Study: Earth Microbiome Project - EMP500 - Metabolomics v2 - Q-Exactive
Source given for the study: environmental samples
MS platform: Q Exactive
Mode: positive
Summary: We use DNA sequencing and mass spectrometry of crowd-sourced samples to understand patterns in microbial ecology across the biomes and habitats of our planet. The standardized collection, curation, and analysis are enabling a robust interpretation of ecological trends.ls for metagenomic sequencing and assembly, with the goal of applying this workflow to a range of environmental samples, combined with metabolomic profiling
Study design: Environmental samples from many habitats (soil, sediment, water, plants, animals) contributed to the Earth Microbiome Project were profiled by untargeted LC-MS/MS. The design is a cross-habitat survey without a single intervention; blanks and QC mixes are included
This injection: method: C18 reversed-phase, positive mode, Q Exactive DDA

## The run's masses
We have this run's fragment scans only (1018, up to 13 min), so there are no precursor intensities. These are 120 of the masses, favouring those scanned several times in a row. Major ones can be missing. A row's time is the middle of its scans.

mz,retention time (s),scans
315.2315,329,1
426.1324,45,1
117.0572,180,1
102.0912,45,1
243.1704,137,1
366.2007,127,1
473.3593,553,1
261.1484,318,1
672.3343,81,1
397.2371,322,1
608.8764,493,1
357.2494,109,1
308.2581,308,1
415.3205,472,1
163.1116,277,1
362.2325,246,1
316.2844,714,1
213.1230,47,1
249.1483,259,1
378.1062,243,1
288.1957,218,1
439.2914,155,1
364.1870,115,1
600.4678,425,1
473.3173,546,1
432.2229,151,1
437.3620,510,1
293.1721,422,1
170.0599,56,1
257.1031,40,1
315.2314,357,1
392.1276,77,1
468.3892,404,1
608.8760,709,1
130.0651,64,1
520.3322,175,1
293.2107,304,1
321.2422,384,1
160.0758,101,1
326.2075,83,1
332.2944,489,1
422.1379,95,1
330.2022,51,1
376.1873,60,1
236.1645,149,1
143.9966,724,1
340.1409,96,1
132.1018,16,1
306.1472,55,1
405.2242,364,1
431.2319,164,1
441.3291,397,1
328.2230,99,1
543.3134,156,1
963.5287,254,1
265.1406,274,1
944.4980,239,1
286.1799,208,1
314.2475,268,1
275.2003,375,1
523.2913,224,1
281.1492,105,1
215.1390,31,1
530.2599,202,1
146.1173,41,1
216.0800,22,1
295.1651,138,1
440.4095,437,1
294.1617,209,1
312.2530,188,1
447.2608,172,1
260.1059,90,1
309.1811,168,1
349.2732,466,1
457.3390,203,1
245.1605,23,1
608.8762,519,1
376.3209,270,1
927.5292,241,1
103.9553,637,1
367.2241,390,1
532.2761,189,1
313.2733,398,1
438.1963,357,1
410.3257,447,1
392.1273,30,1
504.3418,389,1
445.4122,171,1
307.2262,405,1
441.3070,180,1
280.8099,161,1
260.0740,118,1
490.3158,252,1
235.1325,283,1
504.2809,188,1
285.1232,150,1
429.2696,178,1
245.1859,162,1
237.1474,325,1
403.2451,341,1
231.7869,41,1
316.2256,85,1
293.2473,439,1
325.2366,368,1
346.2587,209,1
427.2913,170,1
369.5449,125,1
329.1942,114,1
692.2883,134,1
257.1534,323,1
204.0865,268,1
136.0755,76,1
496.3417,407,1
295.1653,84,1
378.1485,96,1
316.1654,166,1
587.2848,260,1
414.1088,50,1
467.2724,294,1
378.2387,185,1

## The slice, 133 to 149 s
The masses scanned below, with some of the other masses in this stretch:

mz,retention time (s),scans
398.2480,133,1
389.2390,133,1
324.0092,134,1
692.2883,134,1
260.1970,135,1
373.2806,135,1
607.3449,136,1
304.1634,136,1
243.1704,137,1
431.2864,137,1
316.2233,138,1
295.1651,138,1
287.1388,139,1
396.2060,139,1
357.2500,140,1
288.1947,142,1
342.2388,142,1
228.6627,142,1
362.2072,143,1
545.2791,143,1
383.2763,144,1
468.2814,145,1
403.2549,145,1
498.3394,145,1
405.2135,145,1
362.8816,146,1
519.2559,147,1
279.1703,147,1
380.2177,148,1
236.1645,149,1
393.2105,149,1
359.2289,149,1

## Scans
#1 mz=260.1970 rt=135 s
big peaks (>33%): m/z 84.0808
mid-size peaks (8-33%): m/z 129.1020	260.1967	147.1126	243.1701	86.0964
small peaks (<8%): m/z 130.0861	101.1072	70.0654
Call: Level 2: H-Lys-Leu-OH | C12H25N3O3 | [M+H]+ | CC(C)CC(NC(=O)C(N)CCCCN)C(=O)O Could also be Lysyl-Isoleucine (CCC(C)C(NC(=O)C(N)CCCCN)C(=O)O). (Organic acids and derivatives / Carboxylic acids and derivatives)

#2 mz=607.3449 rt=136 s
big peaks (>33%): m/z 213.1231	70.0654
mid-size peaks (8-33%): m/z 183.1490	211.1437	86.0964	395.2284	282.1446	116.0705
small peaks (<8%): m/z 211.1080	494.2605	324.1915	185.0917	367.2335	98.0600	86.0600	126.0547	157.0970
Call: Fragments with one fitting formula: 116.0705 C5H10NO2+, 86.0964 C5H12N+, 70.0654 C4H8N+.

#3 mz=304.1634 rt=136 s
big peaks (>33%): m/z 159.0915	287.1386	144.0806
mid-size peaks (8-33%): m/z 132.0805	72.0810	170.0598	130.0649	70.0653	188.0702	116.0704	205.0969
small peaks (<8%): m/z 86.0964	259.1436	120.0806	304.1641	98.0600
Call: Fragments with one fitting formula: 159.0915 C10H11N2+, 144.0806 C10H10N+, 132.0805 C9H10N+, 130.0649 C9H8N+, 72.0810 C4H10N+.

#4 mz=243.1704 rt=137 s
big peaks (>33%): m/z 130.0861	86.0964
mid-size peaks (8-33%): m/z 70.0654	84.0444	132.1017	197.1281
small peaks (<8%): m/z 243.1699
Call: Appears at about the same time as scan 1, and the two masses fit one molecule, C12H25N3O3, as [M+H]+ there and [M+H-NH3]+ here. That would make the ion C12H23N2O3+.

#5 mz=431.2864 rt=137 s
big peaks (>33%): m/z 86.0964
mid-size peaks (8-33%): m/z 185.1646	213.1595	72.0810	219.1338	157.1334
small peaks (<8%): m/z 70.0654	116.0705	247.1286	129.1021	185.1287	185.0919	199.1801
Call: Assigned ions: 213.1595 C11H21N2O2+, 185.1646 C10H21N2O+, 86.0964 C5H12N+. Likely formula C20H38N4O6 ([M+H]+, ion C20H39N4O6+). (p = 0.96) Likely class: Polypeptides.

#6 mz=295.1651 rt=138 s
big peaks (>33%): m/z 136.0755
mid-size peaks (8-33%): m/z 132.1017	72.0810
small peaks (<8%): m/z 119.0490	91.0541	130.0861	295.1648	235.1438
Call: Likely formula C15H22N2O4 ([M+H]+, ion C15H23N2O4+). (p = 1.00) Likely class: Carboxylic acids and derivatives.

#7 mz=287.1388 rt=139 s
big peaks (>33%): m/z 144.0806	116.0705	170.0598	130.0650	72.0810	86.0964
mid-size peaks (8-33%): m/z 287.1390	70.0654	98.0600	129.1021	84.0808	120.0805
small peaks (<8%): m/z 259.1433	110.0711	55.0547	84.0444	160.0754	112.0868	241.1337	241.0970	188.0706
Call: Ion formula C16H19N2O3+; adduct and structure open. (p = 0.99) Likely class: Carboxylic acids and derivatives.

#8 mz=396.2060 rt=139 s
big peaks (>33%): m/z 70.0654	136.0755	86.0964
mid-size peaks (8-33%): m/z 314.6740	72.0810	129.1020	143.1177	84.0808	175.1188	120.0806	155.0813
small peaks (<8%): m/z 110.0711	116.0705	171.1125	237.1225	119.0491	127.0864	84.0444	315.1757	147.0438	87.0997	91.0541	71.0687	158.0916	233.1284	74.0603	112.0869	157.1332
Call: Candidate ion formulas, none certain: C18H30N5O3S+, score 0.23. Fragments with one fitting formula: 136.0755 C8H10NO+, 129.1020 C6H13N2O+, 86.0964 C5H12N+, 72.0810 C4H10N+, 70.0654 C4H8N+.

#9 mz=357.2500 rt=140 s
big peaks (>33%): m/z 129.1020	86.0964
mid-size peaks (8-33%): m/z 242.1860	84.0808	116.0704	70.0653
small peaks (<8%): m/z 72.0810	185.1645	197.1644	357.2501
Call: Assigned ions: 242.1860 C12H24N3O2+, 129.1020 C6H13N2O+, 86.0964 C5H12N+, 84.0808 C5H10N+. [M+H]+ of C17H32N4O4; a weak lead is Lys-Leu-Pro, CC(C)CC(NC(=O)C(N)CCCCN)C(=O)N1CCCC1C(=O)O or something close to it. (p = 0.51). Likely class: Carboxylic acids and derivatives.
Ranked candidates for C17H32N4O4 [M+H]+:
- Lys-Leu-Pro, CC(C)CC(NC(=O)C(N)CCCCN)C(=O)N1CCCC1C(=O)O: 0.11
- Lys-Ile-Pro, CCC(C)C(NC(=O)C(N)CCCCN)C(=O)N1CCCC1C(=O)O: 0.11
- none of these: 0.78

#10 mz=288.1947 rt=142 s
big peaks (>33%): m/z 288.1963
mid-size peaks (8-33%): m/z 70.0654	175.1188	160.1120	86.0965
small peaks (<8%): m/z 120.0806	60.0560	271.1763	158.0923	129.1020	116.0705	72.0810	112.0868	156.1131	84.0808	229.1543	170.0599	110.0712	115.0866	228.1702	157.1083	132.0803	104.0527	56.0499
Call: Fragments with one fitting formula: 160.1120 C11H14N+, 120.0806 C8H10N+, 116.0705 C5H10NO2+, 86.0965 C5H12N+, 70.0654 C4H8N+.

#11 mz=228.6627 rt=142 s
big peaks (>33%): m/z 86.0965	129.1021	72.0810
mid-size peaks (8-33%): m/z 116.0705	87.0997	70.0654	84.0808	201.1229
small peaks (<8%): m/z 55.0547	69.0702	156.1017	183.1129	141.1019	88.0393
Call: Not annotated.

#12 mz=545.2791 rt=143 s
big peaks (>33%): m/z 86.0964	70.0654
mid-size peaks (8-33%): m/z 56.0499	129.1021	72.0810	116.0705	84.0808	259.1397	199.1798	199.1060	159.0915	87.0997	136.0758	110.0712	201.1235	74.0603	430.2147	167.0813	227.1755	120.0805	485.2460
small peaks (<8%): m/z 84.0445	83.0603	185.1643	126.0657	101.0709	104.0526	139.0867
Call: Fragments with one fitting formula: 129.1021 C6H13N2O+, 86.0964 C5H12N+, 72.0810 C4H10N+, 70.0654 C4H8N+, 56.0499 C3H6N+.

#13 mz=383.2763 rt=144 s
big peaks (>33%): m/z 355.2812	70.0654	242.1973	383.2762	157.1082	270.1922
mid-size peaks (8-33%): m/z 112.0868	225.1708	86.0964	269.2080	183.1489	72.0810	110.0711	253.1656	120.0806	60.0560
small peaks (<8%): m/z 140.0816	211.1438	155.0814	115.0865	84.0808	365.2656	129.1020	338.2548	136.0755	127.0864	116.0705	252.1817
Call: Best ion formula, uncertain: C18H35N6O3+. This ion alone may not settle the call. (p = 0.78)

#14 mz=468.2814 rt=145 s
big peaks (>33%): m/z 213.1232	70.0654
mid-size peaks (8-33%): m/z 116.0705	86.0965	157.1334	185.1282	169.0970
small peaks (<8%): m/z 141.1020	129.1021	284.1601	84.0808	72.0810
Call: Assigned product ions: 213.1232 C10H17N2O3+, 116.0705 C5H10NO2+, 86.0965 C5H12N+, 70.0654 C4H8N+. Best ion formula, uncertain: C22H38N5O6+. (p = 0.75).
Ranked candidates for C22H37N5O6 [M+H]+:
- CC(C)C(N)C(=O)N1CCCC1C(=O)NCC(=O)NC(C(=O)N1CCCC1C(=O)O)C(C)C: 0.10
- none of these: 0.90

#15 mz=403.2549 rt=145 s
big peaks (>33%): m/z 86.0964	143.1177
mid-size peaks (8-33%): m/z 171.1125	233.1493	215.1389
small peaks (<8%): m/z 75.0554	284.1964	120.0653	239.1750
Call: Likely formula C18H34N4O6 ([M+H]+, ion C18H35N4O6+). (p = 0.99) Likely class: Polypeptides.

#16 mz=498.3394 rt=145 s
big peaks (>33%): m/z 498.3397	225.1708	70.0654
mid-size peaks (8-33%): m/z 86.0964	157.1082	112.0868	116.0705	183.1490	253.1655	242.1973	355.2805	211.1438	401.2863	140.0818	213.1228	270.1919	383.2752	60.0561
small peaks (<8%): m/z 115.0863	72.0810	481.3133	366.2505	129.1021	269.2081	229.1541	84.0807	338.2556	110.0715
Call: Assigned product ions: 225.1708 C11H21N4O+, 157.1082 C6H13N4O+, 116.0705 C5H10NO2+, 112.0868 C5H10N3+, 86.0964 C5H12N+, 70.0654 C4H8N+. Likely formula C23H43N7O5 ([M+H]+, ion C23H44N7O5+). (p = 0.87).
Ranked candidates for C23H43N7O5 [M+H]+:
- CCC(C)C(NC(=O)C(N)CCCNC(=N)N)C(=O)NC(C(=O)N1CCCC1C(=O)O)C(C)CC (in silico): 0.04
- CCC(C)C(NC(=O)C(N)CCCNC(=N)N)C(=O)NC(CC(C)C)C(=O)N1CCCC1C(=O)O (in silico): 0.03
- CCC(C)C(NC(=O)C(CC(C)C)NC(=O)C(N)CCCNC(=N)N)C(=O)N1CCCC1C(=O)O (in silico): 0.03
- none of these: 0.90

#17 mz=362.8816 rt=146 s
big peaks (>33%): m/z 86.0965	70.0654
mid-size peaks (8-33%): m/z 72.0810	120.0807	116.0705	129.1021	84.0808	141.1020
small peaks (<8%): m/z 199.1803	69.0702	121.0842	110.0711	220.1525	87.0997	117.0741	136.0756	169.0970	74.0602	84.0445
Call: Fragments with one fitting formula: 120.0807 C8H10N+, 116.0705 C5H10NO2+, 86.0965 C5H12N+, 72.0810 C4H10N+, 70.0654 C4H8N+.

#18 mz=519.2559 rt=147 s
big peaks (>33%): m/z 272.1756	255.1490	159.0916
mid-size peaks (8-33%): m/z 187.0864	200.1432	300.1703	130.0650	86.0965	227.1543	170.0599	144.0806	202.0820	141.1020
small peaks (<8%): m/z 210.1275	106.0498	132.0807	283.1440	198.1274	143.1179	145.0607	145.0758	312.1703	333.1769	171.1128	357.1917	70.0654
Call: Peaks explained: 300.1703 C17H22N3O2+, 272.1756 C16H22N3O+, 255.1490 C16H19N2O+, 200.1432 C14H18N+, 187.0864 C11H11N2O+, 159.0916 C10H11N2+. [M+H]+ of C24H34N6O7; a weak lead is CCC(C)C(NC(=O)C(N)Cc1c[nH]c2ccccc12)C(=O)NCC(=O)NCC(=O)NC(CO)C(=O)O or something close to it. (p = 0.52). Likely class: Polypeptides.
Ranked candidates for C24H34N6O7 [M+H]+:
- CCC(C)C(NC(=O)C(N)Cc1c[nH]c2ccccc12)C(=O)NCC(=O)NCC(=O)NC(CO)C(=O)O: 0.34
- CC(C)CC(NC(=O)C(N)Cc1c[nH]c2ccccc12)C(=O)NCC(=O)NCC(=O)NC(CO)C(=O)O (in silico): 0.03
- none of these: 0.63

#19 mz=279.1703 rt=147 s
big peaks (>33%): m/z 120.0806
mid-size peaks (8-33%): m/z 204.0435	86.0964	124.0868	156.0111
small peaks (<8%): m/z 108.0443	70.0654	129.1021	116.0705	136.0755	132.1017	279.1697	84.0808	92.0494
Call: Assigned product ions: 129.1021 C6H13N2O+, 120.0806 C8H10N+, 116.0705 C5H10NO2+, 108.0443 C6H6NO+, 86.0964 C5H12N+, 70.0654 C4H8N+. Likely formula C15H22N2O3 ([M+H]+, ion C15H23N2O3+). (p = 0.97). Likely class: Carboxylic acids and derivatives.
Ranked candidates for C15H22N2O3 [M+H]+:
- H-Phe-Leu-OH, CC(C)CC(NC(=O)C(N)Cc1ccccc1)C(=O)O: 0.06
- Phenylalanylisoleucine, CCC(C)C(NC(=O)C(N)Cc1ccccc1)C(=O)O: 0.04
- none of these: 0.90

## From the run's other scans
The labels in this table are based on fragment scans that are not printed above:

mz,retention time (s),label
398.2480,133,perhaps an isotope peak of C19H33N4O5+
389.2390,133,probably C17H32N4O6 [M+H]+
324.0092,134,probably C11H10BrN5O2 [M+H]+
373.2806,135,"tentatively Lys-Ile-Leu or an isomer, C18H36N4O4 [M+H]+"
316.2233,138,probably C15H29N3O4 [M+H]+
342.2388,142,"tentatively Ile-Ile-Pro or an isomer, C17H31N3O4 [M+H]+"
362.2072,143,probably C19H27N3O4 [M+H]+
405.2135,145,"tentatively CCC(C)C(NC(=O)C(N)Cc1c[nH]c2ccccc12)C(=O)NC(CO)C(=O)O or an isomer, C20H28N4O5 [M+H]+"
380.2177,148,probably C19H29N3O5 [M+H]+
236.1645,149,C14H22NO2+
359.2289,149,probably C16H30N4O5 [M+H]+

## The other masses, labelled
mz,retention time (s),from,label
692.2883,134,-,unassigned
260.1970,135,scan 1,"putatively H-Lys-Leu-OH or an isomer, C12H25N3O3 [M+H]+"
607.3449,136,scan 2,unassigned
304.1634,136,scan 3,unassigned
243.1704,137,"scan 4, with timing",probably [M+H-NH3]+ of the molecule that gives 260.1970 (putatively H-Lys-Leu-OH or an isomer)
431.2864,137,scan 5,probably C20H38N4O6 [M+H]+
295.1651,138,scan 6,probably C15H22N2O4 [M+H]+
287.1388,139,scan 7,C16H19N2O3+
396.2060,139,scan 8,unassigned
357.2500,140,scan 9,"tentatively Lys-Leu-Pro or an isomer, C17H32N4O4 [M+H]+"
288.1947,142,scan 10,unassigned
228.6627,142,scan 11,unassigned
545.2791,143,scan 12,unassigned
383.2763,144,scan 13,tentatively C18H35N6O3+
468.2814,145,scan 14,tentatively C22H38N5O6+
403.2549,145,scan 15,probably C18H34N4O6 [M+H]+
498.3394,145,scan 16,probably C23H43N7O5 [M+H]+
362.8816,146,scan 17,unassigned
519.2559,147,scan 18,"tentatively CCC(C)C(NC(=O)C(N)Cc1c[nH]c2ccccc12)C(=O)NCC(=O)NCC(=O)NC(CO)C(=O)O or an isomer, C24H34N6O7 [M+H]+"
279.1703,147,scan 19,probably C15H22N2O3 [M+H]+
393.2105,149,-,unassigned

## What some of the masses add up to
- At 135 s, 2 masses probably come from one molecule, putatively H-Lys-Leu-OH or an isomer (C12H25N3O3): 260.1970 [M+H]+ and 243.1704 [M+H-NH3]+.